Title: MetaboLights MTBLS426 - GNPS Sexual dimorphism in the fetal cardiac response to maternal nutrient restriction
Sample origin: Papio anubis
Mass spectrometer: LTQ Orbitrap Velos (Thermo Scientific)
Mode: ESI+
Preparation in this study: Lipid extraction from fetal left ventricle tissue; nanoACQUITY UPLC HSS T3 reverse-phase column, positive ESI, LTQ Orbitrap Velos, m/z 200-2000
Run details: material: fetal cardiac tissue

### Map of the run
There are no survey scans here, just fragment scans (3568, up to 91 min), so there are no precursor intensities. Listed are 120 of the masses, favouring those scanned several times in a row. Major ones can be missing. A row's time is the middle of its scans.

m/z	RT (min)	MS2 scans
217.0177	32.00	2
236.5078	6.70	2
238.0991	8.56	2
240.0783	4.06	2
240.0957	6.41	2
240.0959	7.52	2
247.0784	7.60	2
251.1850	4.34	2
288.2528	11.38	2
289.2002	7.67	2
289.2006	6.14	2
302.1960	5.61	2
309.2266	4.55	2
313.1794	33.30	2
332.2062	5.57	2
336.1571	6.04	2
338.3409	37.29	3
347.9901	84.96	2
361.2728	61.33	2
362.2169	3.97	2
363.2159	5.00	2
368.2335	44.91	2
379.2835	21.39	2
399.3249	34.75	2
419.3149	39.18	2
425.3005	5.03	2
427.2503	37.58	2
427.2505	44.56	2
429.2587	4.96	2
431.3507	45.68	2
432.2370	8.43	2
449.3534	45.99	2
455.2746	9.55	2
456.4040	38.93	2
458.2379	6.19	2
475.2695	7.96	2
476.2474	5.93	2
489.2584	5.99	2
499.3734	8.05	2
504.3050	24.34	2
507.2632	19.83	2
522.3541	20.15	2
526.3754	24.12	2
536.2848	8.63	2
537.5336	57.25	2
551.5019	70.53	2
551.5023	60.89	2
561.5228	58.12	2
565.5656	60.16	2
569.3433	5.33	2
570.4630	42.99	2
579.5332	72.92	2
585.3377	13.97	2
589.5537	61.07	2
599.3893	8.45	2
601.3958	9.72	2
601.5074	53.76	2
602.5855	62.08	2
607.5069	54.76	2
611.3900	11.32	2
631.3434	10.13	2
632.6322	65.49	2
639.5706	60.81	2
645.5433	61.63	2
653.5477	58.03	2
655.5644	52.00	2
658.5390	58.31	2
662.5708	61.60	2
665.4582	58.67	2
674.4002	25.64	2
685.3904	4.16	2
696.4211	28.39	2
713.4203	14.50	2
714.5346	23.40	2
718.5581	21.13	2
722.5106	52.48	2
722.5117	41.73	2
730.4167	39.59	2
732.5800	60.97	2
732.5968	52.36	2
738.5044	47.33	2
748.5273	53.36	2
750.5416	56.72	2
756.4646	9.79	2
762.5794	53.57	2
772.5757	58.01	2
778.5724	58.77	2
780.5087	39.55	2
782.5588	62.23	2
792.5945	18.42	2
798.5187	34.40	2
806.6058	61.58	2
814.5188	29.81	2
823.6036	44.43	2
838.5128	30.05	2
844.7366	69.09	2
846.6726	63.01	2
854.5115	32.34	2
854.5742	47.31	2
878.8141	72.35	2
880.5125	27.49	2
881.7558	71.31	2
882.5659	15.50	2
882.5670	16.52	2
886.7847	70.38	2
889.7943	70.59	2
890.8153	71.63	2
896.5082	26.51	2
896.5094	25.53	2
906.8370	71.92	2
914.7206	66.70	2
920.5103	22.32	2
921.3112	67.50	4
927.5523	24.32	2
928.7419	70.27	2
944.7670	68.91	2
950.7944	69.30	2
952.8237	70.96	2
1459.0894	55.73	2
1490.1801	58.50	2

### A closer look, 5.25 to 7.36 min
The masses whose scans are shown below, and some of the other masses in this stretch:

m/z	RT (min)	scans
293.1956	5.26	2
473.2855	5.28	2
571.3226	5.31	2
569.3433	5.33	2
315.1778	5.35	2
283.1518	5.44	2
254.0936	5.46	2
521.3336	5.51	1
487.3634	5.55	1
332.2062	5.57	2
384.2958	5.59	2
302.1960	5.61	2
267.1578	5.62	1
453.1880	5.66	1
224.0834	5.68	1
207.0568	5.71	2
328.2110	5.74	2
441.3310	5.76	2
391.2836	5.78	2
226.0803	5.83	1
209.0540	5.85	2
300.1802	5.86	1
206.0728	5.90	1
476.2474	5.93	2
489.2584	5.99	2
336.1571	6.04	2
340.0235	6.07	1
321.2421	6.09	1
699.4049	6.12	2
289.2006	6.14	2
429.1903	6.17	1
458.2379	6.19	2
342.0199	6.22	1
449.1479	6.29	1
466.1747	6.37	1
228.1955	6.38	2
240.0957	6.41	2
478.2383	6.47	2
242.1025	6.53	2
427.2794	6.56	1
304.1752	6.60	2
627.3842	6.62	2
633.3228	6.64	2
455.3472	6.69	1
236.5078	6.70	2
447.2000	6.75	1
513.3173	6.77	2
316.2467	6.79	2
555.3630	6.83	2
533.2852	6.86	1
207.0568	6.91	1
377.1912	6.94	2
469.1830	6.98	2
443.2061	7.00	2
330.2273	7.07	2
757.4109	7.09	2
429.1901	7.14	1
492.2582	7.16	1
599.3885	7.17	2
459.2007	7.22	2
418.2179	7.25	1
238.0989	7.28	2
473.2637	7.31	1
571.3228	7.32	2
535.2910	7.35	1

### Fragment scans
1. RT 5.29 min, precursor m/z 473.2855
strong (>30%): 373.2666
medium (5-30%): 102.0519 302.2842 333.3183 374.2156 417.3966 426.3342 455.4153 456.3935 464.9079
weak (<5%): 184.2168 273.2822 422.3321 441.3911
Tentative composition C26H42NaO6+. Some main peaks are unassigned, so the spectrum may be mixed.

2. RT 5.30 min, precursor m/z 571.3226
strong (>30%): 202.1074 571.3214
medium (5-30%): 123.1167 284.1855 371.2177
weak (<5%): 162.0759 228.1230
Low-mass fragments fit 123.1167 C9H15+. Ranked ion formulas (unconfirmed): C28H47N2O10+, score 0.18.

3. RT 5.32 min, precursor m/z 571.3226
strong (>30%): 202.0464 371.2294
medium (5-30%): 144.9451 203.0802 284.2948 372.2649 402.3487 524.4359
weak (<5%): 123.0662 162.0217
No confident match or formula.

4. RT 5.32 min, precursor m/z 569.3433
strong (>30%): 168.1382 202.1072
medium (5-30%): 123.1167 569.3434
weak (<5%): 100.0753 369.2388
Low-mass fragments fit 168.1382 C10H18NO+, 123.1167 C9H15+. Ranked ion formulas (unconfirmed): C29H49N2O9+, score 0.10.

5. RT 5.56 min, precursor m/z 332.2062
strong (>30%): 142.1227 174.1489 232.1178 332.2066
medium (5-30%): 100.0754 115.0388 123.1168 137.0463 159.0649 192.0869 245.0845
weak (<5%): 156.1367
Tentative composition C16H30NO6+.
Peak assignments:
- 100.0754 = C5H10NO+
- 115.0388 = C5H7O3+
- 123.1168 = C9H15+
- 142.1227 = C8H16NO+
- 159.0649 = C7H11O4+
- 174.1489 = C9H20NO2+
- 192.0869 = C7H14NO5+
- 232.1178 = C10H18NO5+
- 332.2066 = C16H30NO6+ precursor

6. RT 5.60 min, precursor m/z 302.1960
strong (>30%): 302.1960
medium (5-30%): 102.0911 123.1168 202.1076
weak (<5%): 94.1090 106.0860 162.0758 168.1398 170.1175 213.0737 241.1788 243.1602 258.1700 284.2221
Tentative composition C15H28NO5+.
Structure candidates for C15H27NO5 [M+H]+, most likely first:
- CC1(C)CC(OC(=O)CCC(=O)O)CC(C)(C)N1CCO 8%
- CCON1C(C)(C)CC(OC(=O)CCC(=O)O)CC1(C)C 6%
- none of these 86%
Peak assignments:
- 102.0911 = C5H12NO+
- 106.0860 = C4H12NO2+
- 123.1168 = C9H15+
- 162.0758 = C6H12NO4+
- 170.1175 = C9H16NO2+
- 202.1076 = C9H16NO4+
- 241.1788 = C14H25O3+ (CH3NO2 lost)
- 258.1700 = C13H24NO4+ (C2H4O lost)
- 302.1960 = C15H28NO5+ precursor

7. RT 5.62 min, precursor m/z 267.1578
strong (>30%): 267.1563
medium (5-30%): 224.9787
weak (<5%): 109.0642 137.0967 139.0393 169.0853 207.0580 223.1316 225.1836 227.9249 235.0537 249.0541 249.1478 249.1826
Mass differences fit H2O to 249.1478. Low-mass fragments fit 139.0393 C7H7O3+, 137.0967 C9H13O+.

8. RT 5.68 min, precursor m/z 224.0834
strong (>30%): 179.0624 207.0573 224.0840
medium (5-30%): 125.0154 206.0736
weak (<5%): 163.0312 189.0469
The ion is C12H15ClNO+. Class: Benzene and substituted derivatives.
Peak assignments:
- 125.0154 = C7H6Cl+ (C5H9NO lost)
- 179.0624 = C11H12Cl+ (CH3NO lost)
- 189.0469 = C12H10Cl+ (H2O + NH3 lost)
- 206.0736 = C12H13ClN+ (H2O lost)
- 207.0573 = C12H12ClO+ (NH3 lost)
- 224.0840 = C12H15ClNO+ precursor

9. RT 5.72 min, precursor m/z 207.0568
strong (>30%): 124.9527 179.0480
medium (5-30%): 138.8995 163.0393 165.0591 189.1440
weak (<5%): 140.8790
The ion is C12H12ClO+. A better scan would help confirm this. Some main peaks are unassigned, so the spectrum may be mixed.

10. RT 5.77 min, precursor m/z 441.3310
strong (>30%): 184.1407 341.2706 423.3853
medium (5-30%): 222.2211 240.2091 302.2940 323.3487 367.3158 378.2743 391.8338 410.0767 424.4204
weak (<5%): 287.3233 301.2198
The ion is C24H45N2O5+. A better scan would help confirm this. Some main peaks are unassigned, so the spectrum may be mixed.

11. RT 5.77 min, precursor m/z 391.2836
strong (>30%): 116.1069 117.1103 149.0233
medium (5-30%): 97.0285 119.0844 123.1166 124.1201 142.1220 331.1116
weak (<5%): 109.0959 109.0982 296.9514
[M+H]+ of C24H38O4; a weak lead is Dioctyl Phthalate, CCCCCCCCOC(=O)c1ccccc1C(=O)OCCCCCCCC or something close to it. Class: Benzene and substituted derivatives.
Structure candidates for C24H38O4 [M+H]+, most likely first:
- Dioctyl Phthalate, CCCCCCCCOC(=O)c1ccccc1C(=O)OCCCCCCCC 4%
- Diisooctyl phthalate, CC(C)CCCCCOC(=O)c1ccccc1C(=O)OCCCCCC(C)C 4%
- Di-n-2-propylpentylphthalate, CCCC(CCC)COC(=O)c1ccccc1C(=O)OCC(CCC)CCC 3%
- none of these 89%
Peak assignments:
- 97.0285 = C5H5O2+
- 123.1166 = C9H15+
- 149.0233 = C8H5O3+

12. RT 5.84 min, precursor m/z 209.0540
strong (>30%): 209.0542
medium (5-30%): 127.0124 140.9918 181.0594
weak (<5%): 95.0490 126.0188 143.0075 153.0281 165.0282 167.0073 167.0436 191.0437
Precursor ion composition C9H12ClF2O+; no structure assigned.
Peak assignments:
- 95.0490 = C6H7O+
- 127.0124 = C4H6ClF2+ (C5H6O lost)
- 140.9918 = C4H4ClF2O+ (C5H8 lost)
- 143.0075 = C4H6ClF2O+ (C5H6 lost)
- 165.0282 = C7H8ClF2+ (C2H4O lost)
- 167.0073 = C6H6ClF2O+ (C3H6 lost)
- 181.0594 = C8H12ClF2+ (CO lost)
- 191.0437 = C9H10ClF2+ (H2O lost)
- 209.0542 = C9H12ClF2O+ precursor

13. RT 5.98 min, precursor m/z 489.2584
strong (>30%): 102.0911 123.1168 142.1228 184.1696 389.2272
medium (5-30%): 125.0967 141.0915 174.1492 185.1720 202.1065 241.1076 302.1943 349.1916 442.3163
Low-mass fragments fit 174.1492 C9H20NO2+, 142.1228 C8H16NO+, 141.0915 C8H13O2+, 125.0967 C8H13O+, 123.1168 C9H15+, 102.0911 C5H12NO+.

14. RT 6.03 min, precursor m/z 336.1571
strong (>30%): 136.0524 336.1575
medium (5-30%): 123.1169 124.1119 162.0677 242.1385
Low-mass fragments fit 124.1119 C8H14N+, 123.1169 C9H15+. Ranked ion formulas (unconfirmed): C14H27NO6P+, score 0.15; C13H26N3O5S+, score 0.08.

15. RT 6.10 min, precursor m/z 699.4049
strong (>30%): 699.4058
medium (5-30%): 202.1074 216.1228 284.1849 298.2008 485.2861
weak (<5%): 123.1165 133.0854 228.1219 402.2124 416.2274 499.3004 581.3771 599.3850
Low-mass fragments fit 123.1165 C9H15+. Ranked ion formulas (unconfirmed): C35H59N2O12+, score 0.12.

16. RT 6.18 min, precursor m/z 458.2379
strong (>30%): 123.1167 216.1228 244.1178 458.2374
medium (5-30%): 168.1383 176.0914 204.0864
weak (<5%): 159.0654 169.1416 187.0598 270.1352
Ranked ion formulas (unconfirmed): C22H36NO9+, score 0.69. Assuming C22H36NO9+: assigned ions: 244.1178 C11H18NO5+, 216.1228 C10H18NO4+, 204.0864 C8H14NO5+, 187.0598 C8H11O5+, 176.0914 C7H14NO4+, 168.1383 C10H18NO+, 159.0654 C7H11O4+, 123.1167 C9H15+.

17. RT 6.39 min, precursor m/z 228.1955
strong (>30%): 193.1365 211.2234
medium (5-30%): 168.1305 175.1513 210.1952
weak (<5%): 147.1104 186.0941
Tentative composition C13H26NO2+. Some main peaks are unassigned, so the spectrum may be mixed.

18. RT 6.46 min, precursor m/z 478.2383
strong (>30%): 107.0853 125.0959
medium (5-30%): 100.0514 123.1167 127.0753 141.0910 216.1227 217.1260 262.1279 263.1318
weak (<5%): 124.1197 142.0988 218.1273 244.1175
Low-mass fragments fit 141.0910 C8H13O2+, 127.0753 C7H11O2+, 125.0959 C8H13O+, 123.1167 C9H15+, 107.0853 C8H11+.

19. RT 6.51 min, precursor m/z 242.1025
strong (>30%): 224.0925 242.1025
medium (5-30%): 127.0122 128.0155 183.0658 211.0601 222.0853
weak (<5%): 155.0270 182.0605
Mass differences fit H2O to 224.0925, CH5N to 211.0601. Ranked ion formulas (unconfirmed): C11H16NO5+, score 0.75. Top candidate: [M+H]+ of C11H15NO5. Assuming C11H16NO5+: fragment formulas: 224.0925 C11H14NO4+, 211.0601 C10H11O5+, 183.0658 C9H11O4+.

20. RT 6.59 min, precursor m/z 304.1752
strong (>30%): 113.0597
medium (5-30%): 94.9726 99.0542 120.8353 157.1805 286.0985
Tentatively C=C(C)C(=O)OCCOCCOCCOC(=O)C(=C)C (C14H22O6, [M+NH4]+).
Peak assignments:
- 113.0597 = C6H9O2+

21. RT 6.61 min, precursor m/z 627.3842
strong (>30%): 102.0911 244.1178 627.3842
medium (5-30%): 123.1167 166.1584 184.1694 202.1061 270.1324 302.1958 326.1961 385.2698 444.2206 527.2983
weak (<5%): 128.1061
Low-mass fragments fit 166.1584 C11H20N+, 123.1167 C9H15+. Ranked ion formulas (unconfirmed): C32H55N2O10+, score 0.24.

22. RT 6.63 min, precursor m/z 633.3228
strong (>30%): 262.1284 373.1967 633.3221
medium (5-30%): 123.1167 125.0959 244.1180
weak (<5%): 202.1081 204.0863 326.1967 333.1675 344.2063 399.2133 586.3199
Low-mass fragments fit 125.0959 C8H13O+, 123.1167 C9H15+.

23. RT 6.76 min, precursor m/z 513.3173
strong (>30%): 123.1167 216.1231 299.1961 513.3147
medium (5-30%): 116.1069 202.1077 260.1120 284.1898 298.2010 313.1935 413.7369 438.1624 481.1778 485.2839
Low-mass fragments fit 123.1167 C9H15+, 116.1069 C6H14NO+.

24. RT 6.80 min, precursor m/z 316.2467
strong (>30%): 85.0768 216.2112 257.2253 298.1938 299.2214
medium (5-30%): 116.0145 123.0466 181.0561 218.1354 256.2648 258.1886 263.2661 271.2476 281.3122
The ion is C17H34NO4+. A better scan would help confirm this. Some main peaks are unassigned, so the spectrum may be mixed.

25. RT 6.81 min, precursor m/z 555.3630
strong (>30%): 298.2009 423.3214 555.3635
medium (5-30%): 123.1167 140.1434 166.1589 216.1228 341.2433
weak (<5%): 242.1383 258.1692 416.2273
Mass differences fit C5H8O4 to 423.3214. Ranked ion formulas (unconfirmed): C29H51N2O8+, score 0.75. Assuming C29H51N2O8+: peaks explained: 423.3214 C24H43N2O4+, 416.2273 C20H34NO8+, 341.2433 C18H33N2O4+, 298.2009 C16H28NO4+, 258.1692 C13H24NO4+, 242.1383 C12H20NO4+, 216.1228 C10H18NO4+, 166.1589 C11H20N+, 140.1434 C9H18N+, 123.1167 C9H15+.

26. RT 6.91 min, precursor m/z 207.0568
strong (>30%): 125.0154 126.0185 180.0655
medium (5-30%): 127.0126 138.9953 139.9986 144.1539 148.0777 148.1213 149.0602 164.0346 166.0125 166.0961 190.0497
The ion is C12H12ClO+. A better scan would help confirm this. Some main peaks are unassigned, so the spectrum may be mixed.

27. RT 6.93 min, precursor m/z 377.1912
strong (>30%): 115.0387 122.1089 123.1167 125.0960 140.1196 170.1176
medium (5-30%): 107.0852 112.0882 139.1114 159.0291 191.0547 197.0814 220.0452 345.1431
Low-mass fragments fit 170.1176 C9H16NO2+, 125.0960 C8H13O+, 123.1167 C9H15+, 115.0387 C5H7O3+, 107.0852 C8H11+. Ranked ion formulas (unconfirmed): C16H29N2O8+, score 0.44.

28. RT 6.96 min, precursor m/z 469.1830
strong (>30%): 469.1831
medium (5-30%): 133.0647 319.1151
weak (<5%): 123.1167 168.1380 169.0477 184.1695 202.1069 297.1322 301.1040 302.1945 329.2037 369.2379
Tentative composition C24H30NaO8+.
Peak assignments:
- 123.1167 = C9H15+
- 133.0647 = C9H9O+
- 169.0477 = C6H10NaO4+
- 301.1040 = C15H18NaO5+
- 319.1151 = C15H20NaO6+
- 469.1831 = C24H30NaO8+ precursor

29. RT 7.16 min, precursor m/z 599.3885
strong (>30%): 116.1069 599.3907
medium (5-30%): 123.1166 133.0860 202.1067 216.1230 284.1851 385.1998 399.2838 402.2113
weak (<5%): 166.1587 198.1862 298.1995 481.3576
Low-mass fragments fit 166.1587 C11H20N+, 133.0860 C6H13O3+, 123.1166 C9H15+, 116.1069 C6H14NO+. Ranked ion formulas (unconfirmed): C31H55N2O9+, score 0.38.

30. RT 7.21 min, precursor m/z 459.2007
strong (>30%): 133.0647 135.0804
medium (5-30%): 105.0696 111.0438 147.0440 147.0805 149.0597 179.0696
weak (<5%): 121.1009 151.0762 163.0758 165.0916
Tentative composition C25H31O8+.
Peak assignments:
- 105.0696 = C8H9+
- 111.0438 = C6H7O2+
- 121.1009 = C9H13+
- 133.0647 = C9H9O+
- 135.0804 = C9H11O+
- 147.0440 = C9H7O2+
- 147.0805 = C10H11O+
- 149.0597 = C9H9O2+
- 165.0916 = C10H13O2+
- 179.0696 = C10H11O3+

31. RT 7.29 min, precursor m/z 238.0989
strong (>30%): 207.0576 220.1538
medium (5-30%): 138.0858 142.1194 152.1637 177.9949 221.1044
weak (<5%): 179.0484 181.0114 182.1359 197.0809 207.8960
The ion is C13H17ClNO+. A better scan would help confirm this. Some main peaks are unassigned, so the spectrum may be mixed.

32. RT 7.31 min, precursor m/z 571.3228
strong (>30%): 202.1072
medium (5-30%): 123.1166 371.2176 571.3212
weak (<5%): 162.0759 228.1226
Low-mass fragments fit 123.1166 C9H15+. Ranked ion formulas (unconfirmed): C28H47N2O10+, score 0.12.

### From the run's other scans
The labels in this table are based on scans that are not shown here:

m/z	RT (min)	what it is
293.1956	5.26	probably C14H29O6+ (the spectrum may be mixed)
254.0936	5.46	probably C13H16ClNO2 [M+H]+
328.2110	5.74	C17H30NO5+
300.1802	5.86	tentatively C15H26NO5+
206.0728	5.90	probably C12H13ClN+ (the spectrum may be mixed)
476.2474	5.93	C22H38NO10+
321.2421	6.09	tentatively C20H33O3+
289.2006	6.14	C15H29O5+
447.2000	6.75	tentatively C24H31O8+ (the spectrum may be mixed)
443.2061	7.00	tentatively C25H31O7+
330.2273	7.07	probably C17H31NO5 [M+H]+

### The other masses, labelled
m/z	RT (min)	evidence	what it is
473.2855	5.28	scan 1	tentatively C26H42NaO6+ (the spectrum may be mixed)
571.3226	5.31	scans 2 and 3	unknown
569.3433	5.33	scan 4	unknown
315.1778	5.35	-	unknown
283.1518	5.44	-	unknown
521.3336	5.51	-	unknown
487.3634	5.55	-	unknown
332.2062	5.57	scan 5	tentatively C16H30NO6+
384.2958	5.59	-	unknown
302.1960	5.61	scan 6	tentatively C15H28NO5+
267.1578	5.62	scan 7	unknown
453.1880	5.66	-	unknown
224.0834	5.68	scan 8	C12H15ClNO+
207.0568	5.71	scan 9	probably C12H12ClO+ (the spectrum may be mixed)
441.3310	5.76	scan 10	probably C24H45N2O5+ (the spectrum may be mixed)
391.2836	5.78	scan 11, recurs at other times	tentatively Dioctyl Phthalate or an isomer, C24H38O4 [M+H]+, usually a lab contaminant (perhaps background, or a peak's tail)
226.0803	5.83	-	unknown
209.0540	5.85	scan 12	C9H12ClF2O+
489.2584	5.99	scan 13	unknown
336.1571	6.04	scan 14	unknown
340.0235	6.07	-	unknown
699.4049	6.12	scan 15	unknown
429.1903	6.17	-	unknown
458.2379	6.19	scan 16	unknown
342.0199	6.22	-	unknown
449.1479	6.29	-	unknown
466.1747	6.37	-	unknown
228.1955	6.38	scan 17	tentatively C13H26NO2+ (the spectrum may be mixed)
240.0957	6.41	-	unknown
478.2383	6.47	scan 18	unknown
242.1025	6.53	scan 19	unknown
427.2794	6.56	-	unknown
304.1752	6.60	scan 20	tentatively C=C(C)C(=O)OCCOCCOCCOC(=O)C(=C)C, C14H22O6 [M+NH4]+, usually a lab contaminant
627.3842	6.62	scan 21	unknown
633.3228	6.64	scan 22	unknown
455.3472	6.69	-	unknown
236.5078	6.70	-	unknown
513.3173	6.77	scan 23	unknown
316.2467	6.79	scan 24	probably C17H34NO4+ (the spectrum may be mixed)
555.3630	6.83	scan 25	unknown
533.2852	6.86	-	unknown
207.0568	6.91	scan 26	probably C12H12ClO+ (the spectrum may be mixed)
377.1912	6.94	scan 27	unknown
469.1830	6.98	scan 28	tentatively C24H30NaO8+
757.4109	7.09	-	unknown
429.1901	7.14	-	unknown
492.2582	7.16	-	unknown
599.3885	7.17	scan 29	unknown
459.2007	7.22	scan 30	tentatively C25H31O8+
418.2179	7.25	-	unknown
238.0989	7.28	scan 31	probably C13H17ClNO+ (the spectrum may be mixed)
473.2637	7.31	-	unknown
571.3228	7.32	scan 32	unknown
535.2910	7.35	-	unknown